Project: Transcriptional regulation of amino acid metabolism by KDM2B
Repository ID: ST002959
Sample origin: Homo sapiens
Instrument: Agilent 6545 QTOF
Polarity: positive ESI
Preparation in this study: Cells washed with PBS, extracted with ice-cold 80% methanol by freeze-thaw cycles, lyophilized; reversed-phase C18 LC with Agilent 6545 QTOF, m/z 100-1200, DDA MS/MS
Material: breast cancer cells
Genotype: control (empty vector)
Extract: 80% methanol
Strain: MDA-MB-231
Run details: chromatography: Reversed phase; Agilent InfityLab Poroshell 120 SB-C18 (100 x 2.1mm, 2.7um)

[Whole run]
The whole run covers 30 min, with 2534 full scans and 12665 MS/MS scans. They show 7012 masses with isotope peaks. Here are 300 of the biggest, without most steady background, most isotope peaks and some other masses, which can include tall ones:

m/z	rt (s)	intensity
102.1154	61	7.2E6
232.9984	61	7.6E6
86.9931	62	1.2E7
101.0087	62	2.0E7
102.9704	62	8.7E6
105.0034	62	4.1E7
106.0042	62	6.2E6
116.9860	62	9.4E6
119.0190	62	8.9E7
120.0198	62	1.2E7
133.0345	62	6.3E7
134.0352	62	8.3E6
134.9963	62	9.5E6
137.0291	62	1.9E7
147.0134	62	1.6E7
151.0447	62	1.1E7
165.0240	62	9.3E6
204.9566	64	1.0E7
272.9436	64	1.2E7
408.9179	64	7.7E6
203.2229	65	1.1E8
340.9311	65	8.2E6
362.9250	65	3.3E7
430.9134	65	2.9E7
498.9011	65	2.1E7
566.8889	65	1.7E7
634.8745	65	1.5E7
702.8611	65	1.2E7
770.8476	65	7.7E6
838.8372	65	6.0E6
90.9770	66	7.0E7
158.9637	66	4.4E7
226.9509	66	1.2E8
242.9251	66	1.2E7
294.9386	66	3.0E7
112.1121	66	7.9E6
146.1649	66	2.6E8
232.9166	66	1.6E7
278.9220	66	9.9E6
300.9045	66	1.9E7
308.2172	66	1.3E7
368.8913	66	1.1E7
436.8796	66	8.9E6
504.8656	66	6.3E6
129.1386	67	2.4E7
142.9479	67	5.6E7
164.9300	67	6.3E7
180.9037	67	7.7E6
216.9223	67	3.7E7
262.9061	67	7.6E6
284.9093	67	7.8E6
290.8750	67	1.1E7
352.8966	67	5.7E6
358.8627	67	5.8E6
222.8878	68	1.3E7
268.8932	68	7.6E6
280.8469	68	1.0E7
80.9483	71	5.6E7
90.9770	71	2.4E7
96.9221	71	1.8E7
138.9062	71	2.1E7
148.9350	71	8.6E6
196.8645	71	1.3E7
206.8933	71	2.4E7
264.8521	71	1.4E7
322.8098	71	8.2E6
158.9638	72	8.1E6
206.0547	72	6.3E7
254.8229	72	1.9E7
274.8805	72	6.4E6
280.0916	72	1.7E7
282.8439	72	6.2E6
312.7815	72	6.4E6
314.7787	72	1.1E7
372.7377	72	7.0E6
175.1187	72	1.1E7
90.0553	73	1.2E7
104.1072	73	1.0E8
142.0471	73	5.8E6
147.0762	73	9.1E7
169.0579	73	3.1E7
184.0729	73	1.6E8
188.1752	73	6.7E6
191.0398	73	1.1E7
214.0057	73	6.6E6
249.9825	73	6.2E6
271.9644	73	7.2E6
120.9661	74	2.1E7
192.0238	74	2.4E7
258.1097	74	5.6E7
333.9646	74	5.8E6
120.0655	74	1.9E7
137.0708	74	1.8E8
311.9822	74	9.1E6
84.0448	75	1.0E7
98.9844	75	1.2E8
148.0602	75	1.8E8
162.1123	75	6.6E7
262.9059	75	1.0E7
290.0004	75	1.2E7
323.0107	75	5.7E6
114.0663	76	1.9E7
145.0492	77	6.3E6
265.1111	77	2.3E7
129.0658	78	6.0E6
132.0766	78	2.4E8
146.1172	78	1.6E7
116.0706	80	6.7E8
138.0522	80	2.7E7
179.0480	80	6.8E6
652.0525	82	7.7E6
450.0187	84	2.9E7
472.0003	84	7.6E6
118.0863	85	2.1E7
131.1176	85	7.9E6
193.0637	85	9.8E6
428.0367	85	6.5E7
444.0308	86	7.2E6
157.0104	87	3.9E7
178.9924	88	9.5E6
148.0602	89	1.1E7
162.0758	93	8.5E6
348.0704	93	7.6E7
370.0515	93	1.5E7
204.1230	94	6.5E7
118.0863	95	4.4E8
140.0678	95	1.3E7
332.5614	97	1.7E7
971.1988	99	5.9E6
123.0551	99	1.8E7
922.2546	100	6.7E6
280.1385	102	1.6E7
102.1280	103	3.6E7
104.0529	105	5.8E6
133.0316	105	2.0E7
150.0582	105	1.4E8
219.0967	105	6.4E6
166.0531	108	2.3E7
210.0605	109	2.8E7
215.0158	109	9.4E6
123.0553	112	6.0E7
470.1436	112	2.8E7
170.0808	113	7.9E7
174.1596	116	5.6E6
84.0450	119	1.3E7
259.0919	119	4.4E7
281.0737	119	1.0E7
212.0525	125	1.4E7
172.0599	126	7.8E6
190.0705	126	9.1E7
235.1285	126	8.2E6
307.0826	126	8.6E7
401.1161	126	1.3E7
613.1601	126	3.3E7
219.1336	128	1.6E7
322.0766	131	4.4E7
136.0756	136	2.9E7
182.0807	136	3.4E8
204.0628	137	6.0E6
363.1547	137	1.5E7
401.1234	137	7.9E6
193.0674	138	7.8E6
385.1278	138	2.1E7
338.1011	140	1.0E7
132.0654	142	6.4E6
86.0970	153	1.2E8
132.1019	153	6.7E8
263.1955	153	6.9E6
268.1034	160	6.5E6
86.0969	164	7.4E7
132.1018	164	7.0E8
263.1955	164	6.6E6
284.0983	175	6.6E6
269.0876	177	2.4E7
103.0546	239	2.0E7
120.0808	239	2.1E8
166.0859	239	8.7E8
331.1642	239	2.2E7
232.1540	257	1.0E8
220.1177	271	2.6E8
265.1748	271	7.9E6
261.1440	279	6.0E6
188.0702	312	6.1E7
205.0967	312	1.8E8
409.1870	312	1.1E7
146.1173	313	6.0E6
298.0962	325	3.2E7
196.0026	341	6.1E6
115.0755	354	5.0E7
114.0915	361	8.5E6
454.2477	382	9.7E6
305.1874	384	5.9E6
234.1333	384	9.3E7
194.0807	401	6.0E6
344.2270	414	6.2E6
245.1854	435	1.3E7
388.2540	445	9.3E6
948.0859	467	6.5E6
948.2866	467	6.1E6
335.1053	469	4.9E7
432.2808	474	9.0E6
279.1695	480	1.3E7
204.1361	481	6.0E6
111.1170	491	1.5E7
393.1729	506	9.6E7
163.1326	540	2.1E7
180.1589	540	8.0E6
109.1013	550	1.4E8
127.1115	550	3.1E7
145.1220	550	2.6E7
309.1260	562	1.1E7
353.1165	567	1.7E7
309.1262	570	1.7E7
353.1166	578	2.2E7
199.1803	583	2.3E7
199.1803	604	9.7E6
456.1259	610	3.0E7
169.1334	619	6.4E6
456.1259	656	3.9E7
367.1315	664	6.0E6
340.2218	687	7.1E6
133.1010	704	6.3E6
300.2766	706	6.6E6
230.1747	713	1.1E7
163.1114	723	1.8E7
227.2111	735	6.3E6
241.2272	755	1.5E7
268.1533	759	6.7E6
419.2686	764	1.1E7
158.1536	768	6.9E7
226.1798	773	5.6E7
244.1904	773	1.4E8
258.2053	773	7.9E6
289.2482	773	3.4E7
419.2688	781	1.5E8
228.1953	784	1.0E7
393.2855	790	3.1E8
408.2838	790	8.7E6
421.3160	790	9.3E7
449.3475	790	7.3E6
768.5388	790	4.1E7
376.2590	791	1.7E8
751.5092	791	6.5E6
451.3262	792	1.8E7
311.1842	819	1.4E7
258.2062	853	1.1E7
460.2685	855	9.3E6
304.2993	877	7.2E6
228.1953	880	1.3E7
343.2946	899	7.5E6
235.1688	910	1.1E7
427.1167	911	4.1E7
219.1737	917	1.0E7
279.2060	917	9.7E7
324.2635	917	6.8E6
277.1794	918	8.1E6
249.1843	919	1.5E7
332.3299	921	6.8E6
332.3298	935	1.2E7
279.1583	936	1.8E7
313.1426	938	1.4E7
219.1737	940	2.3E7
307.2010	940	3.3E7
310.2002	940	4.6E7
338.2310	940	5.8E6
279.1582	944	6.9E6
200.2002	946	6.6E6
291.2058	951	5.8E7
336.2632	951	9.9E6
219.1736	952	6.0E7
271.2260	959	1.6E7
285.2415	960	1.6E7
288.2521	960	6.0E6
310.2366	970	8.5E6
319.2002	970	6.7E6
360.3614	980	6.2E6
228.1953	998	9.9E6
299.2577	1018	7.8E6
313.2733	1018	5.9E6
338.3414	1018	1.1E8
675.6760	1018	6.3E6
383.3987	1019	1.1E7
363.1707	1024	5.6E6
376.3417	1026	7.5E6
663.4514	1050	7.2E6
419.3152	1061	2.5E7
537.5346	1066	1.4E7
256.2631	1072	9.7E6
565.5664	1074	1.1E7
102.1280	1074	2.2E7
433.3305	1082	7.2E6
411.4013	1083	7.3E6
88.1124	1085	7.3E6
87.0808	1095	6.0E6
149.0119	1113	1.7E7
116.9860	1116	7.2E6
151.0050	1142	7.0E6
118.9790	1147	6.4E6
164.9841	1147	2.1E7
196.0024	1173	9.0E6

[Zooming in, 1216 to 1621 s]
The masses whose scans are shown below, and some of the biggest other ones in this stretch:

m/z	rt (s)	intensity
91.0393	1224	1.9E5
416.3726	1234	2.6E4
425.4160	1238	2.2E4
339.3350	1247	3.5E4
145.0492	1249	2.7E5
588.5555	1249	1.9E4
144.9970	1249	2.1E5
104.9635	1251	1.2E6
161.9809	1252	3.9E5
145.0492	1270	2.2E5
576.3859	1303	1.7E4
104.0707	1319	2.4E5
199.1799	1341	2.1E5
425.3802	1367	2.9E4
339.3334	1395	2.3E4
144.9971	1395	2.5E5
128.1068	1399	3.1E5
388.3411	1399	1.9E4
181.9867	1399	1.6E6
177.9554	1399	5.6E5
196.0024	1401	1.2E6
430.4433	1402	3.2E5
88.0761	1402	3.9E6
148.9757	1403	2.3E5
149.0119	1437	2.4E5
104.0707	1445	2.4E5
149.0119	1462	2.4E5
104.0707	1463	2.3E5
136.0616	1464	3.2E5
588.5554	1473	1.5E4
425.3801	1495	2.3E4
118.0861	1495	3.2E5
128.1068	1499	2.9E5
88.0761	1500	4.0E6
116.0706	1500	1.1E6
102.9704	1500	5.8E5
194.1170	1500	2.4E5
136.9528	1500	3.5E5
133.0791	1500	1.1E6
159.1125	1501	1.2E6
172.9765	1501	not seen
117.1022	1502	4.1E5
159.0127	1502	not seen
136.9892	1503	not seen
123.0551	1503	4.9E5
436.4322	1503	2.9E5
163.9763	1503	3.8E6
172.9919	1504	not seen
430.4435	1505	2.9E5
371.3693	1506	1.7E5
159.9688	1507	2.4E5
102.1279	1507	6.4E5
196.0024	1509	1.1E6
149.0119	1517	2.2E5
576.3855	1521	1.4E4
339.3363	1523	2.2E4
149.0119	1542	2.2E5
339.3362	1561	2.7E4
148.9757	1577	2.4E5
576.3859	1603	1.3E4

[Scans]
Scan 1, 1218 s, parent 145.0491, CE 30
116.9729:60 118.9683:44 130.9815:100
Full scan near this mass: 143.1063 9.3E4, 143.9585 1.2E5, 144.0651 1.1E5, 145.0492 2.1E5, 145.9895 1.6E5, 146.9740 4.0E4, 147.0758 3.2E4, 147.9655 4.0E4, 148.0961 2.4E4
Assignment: Ion formula probably C6H9O4+. Possibly formed in the source. Much of the strong signal is not assigned to this ion.

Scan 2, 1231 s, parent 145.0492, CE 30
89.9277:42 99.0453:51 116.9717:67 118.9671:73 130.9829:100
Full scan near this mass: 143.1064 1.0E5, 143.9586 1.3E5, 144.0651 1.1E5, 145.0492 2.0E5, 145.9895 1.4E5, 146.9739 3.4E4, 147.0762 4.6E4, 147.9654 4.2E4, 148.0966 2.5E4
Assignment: Ion formula C6H9O4+; adduct and structure open. This scan alone may not settle the call. Much of the strong signal is not assigned to this ion.

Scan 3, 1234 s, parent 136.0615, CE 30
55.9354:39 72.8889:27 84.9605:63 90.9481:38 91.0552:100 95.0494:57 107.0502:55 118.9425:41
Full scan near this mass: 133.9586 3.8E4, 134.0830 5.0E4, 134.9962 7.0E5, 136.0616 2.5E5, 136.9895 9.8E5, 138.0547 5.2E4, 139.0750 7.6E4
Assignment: Ion formula probably C5H6N5+.

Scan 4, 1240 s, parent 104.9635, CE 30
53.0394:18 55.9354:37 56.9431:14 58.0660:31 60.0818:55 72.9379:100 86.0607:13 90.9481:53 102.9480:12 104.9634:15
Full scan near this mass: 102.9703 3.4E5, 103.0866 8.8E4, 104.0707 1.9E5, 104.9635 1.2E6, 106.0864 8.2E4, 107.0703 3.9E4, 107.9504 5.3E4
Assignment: Probably not a sample metabolite as such: iron adduct ion, FeCH5O2+. Estimated probability 0.97.

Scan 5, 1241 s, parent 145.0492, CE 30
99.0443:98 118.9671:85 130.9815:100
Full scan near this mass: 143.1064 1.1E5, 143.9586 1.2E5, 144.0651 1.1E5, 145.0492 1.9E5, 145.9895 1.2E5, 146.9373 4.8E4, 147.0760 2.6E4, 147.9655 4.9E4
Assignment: Ion formula C6H9O4+; adduct and structure open.

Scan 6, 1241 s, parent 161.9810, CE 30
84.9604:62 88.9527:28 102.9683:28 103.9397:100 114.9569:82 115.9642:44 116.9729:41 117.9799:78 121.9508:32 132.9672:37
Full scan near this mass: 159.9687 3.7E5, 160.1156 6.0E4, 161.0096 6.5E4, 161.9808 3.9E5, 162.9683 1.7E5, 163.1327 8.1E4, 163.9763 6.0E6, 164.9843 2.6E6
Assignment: Reads as inorganic or metal-containing ion. Estimated probability 0.80.

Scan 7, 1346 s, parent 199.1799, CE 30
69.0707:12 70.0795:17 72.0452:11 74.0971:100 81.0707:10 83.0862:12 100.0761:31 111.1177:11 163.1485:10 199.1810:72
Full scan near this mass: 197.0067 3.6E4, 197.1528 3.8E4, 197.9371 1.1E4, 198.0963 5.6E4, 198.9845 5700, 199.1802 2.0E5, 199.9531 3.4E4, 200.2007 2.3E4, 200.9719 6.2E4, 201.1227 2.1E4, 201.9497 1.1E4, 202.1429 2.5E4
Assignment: Ion C11H23N2O+, likely [M+H]+ of C11H22N2O; structure open. Estimated probability 0.90. Likely class: Organic carbonic acids and derivatives.
Structure candidates for C11H22N2O [M+H]+, most likely first: 3-cyclohexyl-1,1-diethylurea, CCN(CC)C(=O)NC1CCCCC1: 20%; none of these: 80%
Annotated peaks: 69.0707 C5H9+; 72.0452 C3H6NO+; 74.0971 C4H12N+; 81.0707 C6H9+; 83.0862 C6H11+; 100.0761 C5H10NO+; 111.1177 C8H15+; 199.1810 C11H23N2O+ (precursor)

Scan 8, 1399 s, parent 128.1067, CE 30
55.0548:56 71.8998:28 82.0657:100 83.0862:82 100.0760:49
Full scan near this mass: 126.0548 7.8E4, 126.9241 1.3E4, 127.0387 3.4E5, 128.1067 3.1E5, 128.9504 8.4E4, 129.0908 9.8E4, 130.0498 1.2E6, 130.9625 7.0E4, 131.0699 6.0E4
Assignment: Ion C7H14NO+, likely [M+H]+ of C7H13NO; structure open. Estimated probability 0.88.
Structure candidates for C7H13NO [M+H]+, most likely first: N-Cyclohexylformamide, O=CNC1CCCCC1: 30%; Cyclohexanecarboxamide, NC(=O)C1CCCCC1: 4%; none of these: 66%
Annotated peaks: 55.0548 C4H7+; 82.0657 C5H8N+; 83.0862 C6H11+; 100.0760 C5H10NO+

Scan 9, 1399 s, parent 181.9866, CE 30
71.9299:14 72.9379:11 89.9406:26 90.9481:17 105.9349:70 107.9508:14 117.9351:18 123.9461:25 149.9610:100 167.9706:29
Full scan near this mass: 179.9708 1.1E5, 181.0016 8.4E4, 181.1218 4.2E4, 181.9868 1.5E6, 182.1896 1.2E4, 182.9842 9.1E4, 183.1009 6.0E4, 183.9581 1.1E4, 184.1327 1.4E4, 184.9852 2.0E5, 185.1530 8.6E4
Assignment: Reads as inorganic or metal-containing ion. Estimated probability 0.80.

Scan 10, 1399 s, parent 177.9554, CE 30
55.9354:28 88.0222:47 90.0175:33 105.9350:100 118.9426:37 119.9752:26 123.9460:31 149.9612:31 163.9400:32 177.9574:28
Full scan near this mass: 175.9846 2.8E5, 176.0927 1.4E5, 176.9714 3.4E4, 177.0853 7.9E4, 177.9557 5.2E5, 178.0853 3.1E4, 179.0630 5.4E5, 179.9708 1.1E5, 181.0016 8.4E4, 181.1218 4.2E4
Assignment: Reads as inorganic or metal-containing ion. Estimated probability 0.80.

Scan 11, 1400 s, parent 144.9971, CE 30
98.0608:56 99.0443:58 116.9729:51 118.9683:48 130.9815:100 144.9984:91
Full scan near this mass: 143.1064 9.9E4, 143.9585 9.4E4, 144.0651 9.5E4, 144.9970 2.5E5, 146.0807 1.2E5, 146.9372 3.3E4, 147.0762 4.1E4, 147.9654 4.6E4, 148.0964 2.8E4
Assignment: Reads as inorganic or metal-containing ion. Estimated probability 0.80.

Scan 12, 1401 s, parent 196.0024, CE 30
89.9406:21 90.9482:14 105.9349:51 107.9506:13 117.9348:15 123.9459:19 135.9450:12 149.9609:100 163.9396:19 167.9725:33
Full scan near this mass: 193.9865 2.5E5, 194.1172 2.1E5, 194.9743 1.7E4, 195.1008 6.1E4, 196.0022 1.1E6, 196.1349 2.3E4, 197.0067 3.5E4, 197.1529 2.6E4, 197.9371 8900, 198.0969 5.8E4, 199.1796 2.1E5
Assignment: Reads as inorganic or metal-containing ion. Estimated probability 0.80.

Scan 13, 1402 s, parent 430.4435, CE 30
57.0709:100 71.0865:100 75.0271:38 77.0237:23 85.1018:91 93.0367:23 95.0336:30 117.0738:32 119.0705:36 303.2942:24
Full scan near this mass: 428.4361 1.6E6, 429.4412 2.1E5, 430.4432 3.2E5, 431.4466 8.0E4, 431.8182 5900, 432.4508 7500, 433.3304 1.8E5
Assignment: Fragments with one fitting formula: 119.0705 C5H11O3+, 85.1018 C6H13+, 77.0237 C2H5O3+.

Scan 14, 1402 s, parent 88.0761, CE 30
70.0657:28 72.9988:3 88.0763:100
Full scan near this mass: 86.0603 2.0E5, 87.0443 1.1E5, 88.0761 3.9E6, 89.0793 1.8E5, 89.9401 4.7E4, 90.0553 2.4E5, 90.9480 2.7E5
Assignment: Ion formula C4H10NO+; adduct and structure open. Estimated probability 0.92.
Structure candidates, most likely first: Diethanolamine, OCCNCCO as [M+H-H2O]+: 28%; 1,2-dimethylaziridin-2-ol, CN1CC1(C)O as [M+H]+: 5%; 2-(1-Aziridinyl)ethanol, OCCN1CC1 as [M+H]+: 4%; none of these: 63%
Annotated peaks: 70.0657 C4H8N+; 88.0763 C4H10NO+ (precursor)

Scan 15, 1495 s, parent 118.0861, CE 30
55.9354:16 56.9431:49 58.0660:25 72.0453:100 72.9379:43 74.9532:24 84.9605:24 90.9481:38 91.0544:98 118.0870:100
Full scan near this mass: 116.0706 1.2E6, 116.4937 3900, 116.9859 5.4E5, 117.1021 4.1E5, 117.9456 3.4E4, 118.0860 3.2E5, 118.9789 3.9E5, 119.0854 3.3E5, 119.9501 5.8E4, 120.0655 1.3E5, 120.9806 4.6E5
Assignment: Ion formula probably C5H12NO2+. Much of the strong signal is not assigned to this ion.

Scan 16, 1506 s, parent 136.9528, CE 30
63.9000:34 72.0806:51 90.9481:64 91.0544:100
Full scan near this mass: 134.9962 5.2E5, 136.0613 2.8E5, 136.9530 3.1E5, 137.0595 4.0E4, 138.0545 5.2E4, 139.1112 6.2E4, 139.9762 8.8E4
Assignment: Probably not a sample metabolite as such: iron adduct ion, FeCH5O4+. This scan alone may not settle the call. Estimated probability 0.93.

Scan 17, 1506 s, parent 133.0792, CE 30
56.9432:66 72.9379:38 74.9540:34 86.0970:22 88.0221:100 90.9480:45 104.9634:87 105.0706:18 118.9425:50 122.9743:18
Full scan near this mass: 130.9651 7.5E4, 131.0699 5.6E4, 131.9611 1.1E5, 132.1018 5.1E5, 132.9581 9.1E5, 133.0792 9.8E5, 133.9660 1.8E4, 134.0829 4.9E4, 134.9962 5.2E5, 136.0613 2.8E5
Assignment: Ion formula probably C5H13N2S+. Much of the strong signal is not assigned to this ion.

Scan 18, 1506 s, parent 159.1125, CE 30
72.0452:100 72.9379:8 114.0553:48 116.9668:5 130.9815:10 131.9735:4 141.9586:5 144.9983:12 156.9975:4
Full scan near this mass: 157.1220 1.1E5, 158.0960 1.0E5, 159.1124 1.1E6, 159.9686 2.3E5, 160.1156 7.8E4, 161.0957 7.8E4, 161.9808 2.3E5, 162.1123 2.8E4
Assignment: [M+H]+ of C7H14N2O2; a weak lead is N,N-dimethylmorpholine-4-carboxamide, CN(C)C(=O)N1CCOCC1 or something close to it. Estimated probability 0.51.
Structure candidates for C7H14N2O2 [M+H]+, most likely first: N,N-dimethylmorpholine-4-carboxamide, CN(C)C(=O)N1CCOCC1: 48%; none of these: 52%
Annotated peaks: 72.0452 C3H6NO+; 114.0553 C5H8NO2+

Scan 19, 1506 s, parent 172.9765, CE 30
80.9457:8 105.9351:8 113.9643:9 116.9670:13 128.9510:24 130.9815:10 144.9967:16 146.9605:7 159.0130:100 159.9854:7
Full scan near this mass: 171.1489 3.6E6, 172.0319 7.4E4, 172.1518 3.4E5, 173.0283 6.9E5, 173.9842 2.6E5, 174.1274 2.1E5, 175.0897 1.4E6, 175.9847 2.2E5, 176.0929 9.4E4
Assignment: Reads as inorganic or metal-containing ion. Estimated probability 0.80.

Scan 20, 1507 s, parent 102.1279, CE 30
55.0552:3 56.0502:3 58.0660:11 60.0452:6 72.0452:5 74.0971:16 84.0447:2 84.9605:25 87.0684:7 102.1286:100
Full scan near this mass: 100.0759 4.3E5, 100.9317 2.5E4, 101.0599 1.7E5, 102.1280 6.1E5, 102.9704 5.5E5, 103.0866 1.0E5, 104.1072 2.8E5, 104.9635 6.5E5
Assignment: Ion formula probably C6H16N+.

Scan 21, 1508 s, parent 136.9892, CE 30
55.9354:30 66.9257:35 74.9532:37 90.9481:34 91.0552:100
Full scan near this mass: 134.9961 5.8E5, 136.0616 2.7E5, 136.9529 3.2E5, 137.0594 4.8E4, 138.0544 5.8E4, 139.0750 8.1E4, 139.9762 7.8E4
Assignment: Reads as inorganic or metal-containing ion. Estimated probability 0.80.

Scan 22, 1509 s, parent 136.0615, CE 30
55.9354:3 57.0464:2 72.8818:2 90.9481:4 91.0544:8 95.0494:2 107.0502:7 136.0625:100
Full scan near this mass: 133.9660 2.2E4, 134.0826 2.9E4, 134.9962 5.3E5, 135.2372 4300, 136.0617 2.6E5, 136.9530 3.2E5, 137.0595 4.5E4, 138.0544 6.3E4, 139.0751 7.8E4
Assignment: Ion formula probably C5H6N5+. Possibly formed in the source.

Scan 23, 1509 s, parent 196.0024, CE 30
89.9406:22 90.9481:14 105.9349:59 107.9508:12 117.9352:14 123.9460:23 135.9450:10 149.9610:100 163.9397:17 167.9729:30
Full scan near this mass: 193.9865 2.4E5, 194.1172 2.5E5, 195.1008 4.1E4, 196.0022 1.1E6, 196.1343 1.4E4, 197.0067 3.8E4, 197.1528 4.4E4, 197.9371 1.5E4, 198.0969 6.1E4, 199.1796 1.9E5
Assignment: Reads as inorganic or metal-containing ion. Estimated probability 0.80.

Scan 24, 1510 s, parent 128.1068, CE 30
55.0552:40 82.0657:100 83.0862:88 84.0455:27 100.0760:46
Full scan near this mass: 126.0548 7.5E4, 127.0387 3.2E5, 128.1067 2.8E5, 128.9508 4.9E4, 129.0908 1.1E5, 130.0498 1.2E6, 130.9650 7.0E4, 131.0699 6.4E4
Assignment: Ion C7H14NO+, likely [M+H]+ of C7H13NO; structure open. Estimated probability 0.83.
Structure candidates for C7H13NO [M+H]+, most likely first: Cyclohexanecarboxamide, NC(=O)C1CCCCC1: 22%; N-Cyclohexylformamide, O=CNC1CCCCC1: 4%; none of these: 74%
Annotated peaks: 55.0552 C4H7+; 82.0657 C5H8N+; 83.0862 C6H11+; 84.0455 C4H6NO+; 100.0760 C5H10NO+

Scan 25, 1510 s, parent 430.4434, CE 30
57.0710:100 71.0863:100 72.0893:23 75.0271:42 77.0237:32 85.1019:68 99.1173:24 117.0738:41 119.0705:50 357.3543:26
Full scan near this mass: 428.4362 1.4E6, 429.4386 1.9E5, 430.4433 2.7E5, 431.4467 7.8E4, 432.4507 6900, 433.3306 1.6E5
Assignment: Fragments with one fitting formula: 119.0705 C5H11O3+, 99.1173 C7H15+, 85.1019 C6H13+, 77.0237 C2H5O3+.

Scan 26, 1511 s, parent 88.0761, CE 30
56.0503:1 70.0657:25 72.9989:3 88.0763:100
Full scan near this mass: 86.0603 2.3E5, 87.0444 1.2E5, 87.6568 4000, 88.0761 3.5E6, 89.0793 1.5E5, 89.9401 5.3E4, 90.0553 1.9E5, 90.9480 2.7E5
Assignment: Ion formula C4H10NO+; adduct and structure open. Estimated probability 0.92.
Structure candidates, most likely first: Diethanolamine, OCCNCCO as [M+H-H2O]+: 28%; 1,2-dimethylaziridin-2-ol, CN1CC1(C)O as [M+H]+: 5%; 2-(1-Aziridinyl)ethanol, OCCN1CC1 as [M+H]+: 4%; none of these: 63%
Annotated peaks: 56.0503 C3H6N+; 70.0657 C4H8N+; 88.0763 C4H10NO+ (precursor)

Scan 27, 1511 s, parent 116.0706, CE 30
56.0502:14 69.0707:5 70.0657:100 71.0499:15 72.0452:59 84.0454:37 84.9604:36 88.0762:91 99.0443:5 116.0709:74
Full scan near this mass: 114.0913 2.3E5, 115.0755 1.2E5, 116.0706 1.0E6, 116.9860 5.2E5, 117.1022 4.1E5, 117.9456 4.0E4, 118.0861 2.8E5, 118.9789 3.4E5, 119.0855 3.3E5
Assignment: Ion C5H10NO2+, likely [M+H]+ of C5H9NO2; structure open. Estimated probability 0.77.
Annotated peaks: 56.0502 C3H6N+; 70.0657 C4H8N+; 71.0499 C4H7O+; 72.0452 C3H6NO+; 84.0454 C4H6NO+; 88.0762 C4H10NO+; 99.0443 C5H7O2+; 116.0709 C5H10NO2+ (precursor)

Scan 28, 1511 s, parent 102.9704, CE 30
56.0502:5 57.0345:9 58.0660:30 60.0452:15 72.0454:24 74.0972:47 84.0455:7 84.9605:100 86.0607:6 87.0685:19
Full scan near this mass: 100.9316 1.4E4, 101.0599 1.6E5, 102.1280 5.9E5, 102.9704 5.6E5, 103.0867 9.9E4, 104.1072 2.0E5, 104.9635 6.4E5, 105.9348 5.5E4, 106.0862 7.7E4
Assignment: Losses from the precursor: H2O to 84.9605.

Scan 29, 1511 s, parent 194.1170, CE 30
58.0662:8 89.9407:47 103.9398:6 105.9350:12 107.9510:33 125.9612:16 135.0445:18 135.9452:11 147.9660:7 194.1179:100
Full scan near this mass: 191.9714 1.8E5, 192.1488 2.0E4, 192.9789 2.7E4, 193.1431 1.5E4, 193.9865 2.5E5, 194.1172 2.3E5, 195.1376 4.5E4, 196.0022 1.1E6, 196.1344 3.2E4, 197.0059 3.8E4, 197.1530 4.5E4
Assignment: Ion formula probably C11H16NO2+. Much of the strong signal is not assigned to this ion. The spectrum may be mixed.

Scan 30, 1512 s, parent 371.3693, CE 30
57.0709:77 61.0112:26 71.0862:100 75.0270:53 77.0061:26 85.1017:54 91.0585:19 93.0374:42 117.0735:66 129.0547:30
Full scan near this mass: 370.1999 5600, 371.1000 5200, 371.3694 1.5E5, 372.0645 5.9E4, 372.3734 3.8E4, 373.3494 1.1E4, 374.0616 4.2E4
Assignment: Fragments with one fitting formula: 129.0547 C6H9O3+, 85.1017 C6H13+, 71.0862 C5H11+.

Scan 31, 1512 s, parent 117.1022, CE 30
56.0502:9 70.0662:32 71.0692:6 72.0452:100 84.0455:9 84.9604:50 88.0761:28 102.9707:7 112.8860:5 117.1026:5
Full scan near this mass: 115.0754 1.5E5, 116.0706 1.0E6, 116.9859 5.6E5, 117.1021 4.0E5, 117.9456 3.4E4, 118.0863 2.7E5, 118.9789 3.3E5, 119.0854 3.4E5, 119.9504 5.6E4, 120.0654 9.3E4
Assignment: Ion C5H13N2O+, likely [M+H]+ of C5H12N2O; structure open. Estimated probability 0.90. The spectrum may be mixed.
Structure candidates for C5H12N2O [M+H]+, most likely first: Tetramethylurea, CN(C)C(=O)N(C)C: 56%; none of these: 44%
Annotated peaks: 56.0502 C3H6N+; 70.0662 C4H8N+; 72.0452 C3H6NO+; 88.0761 C4H10NO+; 117.1026 C5H13N2O+ (precursor)

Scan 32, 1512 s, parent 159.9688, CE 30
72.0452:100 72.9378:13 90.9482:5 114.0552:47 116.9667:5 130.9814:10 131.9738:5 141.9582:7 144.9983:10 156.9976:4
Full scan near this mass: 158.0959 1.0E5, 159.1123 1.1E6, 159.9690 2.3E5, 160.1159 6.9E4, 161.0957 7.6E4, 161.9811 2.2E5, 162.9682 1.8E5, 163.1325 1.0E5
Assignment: Reads as inorganic or metal-containing ion. This scan alone may not settle the call. Estimated probability 0.78.

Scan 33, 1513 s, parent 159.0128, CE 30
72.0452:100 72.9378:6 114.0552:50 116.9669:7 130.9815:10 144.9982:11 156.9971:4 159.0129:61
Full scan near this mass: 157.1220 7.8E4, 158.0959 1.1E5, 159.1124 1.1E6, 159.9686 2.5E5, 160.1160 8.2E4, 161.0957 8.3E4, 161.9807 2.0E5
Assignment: Reads as inorganic or metal-containing ion. This scan alone may not settle the call. Estimated probability 0.78.

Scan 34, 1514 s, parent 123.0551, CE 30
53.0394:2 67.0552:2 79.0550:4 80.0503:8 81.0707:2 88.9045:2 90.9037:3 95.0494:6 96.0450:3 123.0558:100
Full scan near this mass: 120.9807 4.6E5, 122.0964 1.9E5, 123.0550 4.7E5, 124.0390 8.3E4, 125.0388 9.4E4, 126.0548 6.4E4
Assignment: Tentatively Nicotinamide, NC(=O)c1cccnc1 (C6H6N2O, [M+H]+).

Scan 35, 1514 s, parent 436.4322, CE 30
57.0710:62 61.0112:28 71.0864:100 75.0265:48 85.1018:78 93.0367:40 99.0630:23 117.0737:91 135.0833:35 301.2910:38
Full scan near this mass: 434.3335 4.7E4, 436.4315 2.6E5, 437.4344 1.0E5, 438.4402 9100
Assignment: Fragments with one fitting formula: 85.1018 C6H13+.

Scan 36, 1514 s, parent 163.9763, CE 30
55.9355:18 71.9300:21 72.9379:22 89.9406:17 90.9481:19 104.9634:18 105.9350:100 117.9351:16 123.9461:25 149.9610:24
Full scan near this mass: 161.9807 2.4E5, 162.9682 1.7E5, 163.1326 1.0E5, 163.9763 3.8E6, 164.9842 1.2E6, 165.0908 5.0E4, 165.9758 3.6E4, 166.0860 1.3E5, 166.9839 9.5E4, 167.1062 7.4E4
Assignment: Reads as inorganic or metal-containing ion. Estimated probability 0.80.

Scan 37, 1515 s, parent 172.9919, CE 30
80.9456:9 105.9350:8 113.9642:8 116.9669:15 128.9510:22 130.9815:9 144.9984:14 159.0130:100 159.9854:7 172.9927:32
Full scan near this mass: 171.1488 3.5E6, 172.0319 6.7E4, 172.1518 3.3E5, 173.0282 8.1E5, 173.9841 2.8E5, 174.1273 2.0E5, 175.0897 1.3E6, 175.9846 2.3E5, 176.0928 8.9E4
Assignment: Reads as inorganic or metal-containing ion. Estimated probability 0.80.

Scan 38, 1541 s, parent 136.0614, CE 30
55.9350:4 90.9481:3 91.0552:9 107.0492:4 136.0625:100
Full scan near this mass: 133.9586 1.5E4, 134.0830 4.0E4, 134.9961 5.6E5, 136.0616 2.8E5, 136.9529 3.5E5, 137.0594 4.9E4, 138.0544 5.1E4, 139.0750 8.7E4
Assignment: Ion formula probably C5H6N5+. This scan alone may not settle the call.

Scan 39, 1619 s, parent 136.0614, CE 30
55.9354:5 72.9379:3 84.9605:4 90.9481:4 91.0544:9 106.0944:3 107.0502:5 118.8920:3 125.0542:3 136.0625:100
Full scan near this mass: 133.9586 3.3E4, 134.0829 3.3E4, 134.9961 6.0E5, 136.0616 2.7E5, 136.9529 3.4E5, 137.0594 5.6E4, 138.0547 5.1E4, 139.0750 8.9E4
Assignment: Ion formula probably C5H6N5+. Possibly formed in the source.

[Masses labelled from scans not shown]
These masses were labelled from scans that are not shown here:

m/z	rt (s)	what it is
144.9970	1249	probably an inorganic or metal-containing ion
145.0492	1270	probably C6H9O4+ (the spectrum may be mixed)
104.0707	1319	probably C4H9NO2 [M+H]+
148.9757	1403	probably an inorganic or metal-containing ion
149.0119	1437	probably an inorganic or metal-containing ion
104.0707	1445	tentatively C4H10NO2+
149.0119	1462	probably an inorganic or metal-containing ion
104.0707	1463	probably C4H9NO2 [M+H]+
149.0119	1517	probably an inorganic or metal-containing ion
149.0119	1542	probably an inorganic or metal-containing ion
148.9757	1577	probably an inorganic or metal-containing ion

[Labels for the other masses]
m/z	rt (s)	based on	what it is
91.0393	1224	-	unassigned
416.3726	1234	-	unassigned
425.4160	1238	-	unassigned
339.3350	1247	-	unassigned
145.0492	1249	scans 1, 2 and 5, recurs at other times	tentatively C6H9O4+ (the spectrum may be mixed) (perhaps background, or a peak's tail)
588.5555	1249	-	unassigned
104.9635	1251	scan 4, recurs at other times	probably an iron adduct ion (perhaps background, or a peak's tail)
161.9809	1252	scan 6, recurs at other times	probably an inorganic or metal-containing ion (perhaps background, or a peak's tail)
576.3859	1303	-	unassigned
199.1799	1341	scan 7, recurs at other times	probably C11H22N2O [M+H]+ (perhaps background, or a peak's tail)
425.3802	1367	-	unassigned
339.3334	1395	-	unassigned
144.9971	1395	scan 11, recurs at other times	probably an inorganic or metal-containing ion (perhaps background, or a peak's tail)
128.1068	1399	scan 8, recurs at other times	probably C7H13NO [M+H]+ (perhaps background, or a peak's tail)
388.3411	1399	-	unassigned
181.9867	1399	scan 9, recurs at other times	probably an inorganic or metal-containing ion (perhaps background, or a peak's tail)
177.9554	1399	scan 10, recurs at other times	probably an inorganic or metal-containing ion (perhaps background, or a peak's tail)
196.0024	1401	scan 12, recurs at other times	probably an inorganic or metal-containing ion (perhaps background, or a peak's tail)
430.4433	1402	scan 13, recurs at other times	unassigned (perhaps background, or a peak's tail)
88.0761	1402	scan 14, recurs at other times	C4H10NO+ (perhaps background, or a peak's tail)
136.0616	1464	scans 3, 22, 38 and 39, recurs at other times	tentatively C5H6N5+ (perhaps background, or a peak's tail)
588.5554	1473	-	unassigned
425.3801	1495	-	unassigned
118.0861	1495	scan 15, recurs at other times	tentatively C5H12NO2+ (the spectrum may be mixed) (perhaps background, or a peak's tail)
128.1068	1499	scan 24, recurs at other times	probably C7H13NO [M+H]+ (perhaps background, or a peak's tail)
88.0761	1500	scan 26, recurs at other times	C4H10NO+ (perhaps background, or a peak's tail)
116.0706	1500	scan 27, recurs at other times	probably C5H9NO2 [M+H]+ (perhaps background, or a peak's tail)
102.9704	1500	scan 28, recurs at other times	unassigned (perhaps background, or a peak's tail)
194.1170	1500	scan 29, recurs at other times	tentatively C11H16NO2+ (the spectrum may be mixed) (perhaps background, or a peak's tail)
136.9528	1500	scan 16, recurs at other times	probably an iron adduct ion (perhaps background, or a peak's tail)
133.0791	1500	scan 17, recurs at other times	tentatively C5H13N2S+ (the spectrum may be mixed) (perhaps background, or a peak's tail)
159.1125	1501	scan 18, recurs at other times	tentatively N,N-dimethylmorpholine-4-carboxamide or an isomer, C7H14N2O2 [M+H]+ (perhaps background, or a peak's tail)
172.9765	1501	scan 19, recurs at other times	probably an inorganic or metal-containing ion (not in the survey scan, so doubtful) (perhaps background, or a peak's tail)
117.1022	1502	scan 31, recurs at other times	probably C5H12N2O [M+H]+ (the spectrum may be mixed) (perhaps background, or a peak's tail)
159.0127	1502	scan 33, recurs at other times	probably an inorganic or metal-containing ion (not in the survey scan, so doubtful) (perhaps background, or a peak's tail)
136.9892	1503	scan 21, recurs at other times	probably an inorganic or metal-containing ion (not in the survey scan, so doubtful) (perhaps background, or a peak's tail)
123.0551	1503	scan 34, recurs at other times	tentatively Nicotinamide, C6H6N2O [M+H]+ (perhaps background, or a peak's tail)
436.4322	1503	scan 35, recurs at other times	unassigned (perhaps background, or a peak's tail)
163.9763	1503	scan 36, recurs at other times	probably an inorganic or metal-containing ion (perhaps background, or a peak's tail)
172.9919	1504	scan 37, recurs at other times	probably an inorganic or metal-containing ion (not in the survey scan, so doubtful) (perhaps background, or a peak's tail)
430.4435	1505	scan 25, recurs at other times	unassigned (perhaps background, or a peak's tail)
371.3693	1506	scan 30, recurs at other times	unassigned (perhaps background, or a peak's tail)
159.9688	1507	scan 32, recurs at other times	probably an inorganic or metal-containing ion (perhaps background, or a peak's tail)
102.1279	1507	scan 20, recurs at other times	tentatively C6H16N+ (perhaps background, or a peak's tail)
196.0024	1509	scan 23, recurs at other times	probably an inorganic or metal-containing ion (perhaps background, or a peak's tail)
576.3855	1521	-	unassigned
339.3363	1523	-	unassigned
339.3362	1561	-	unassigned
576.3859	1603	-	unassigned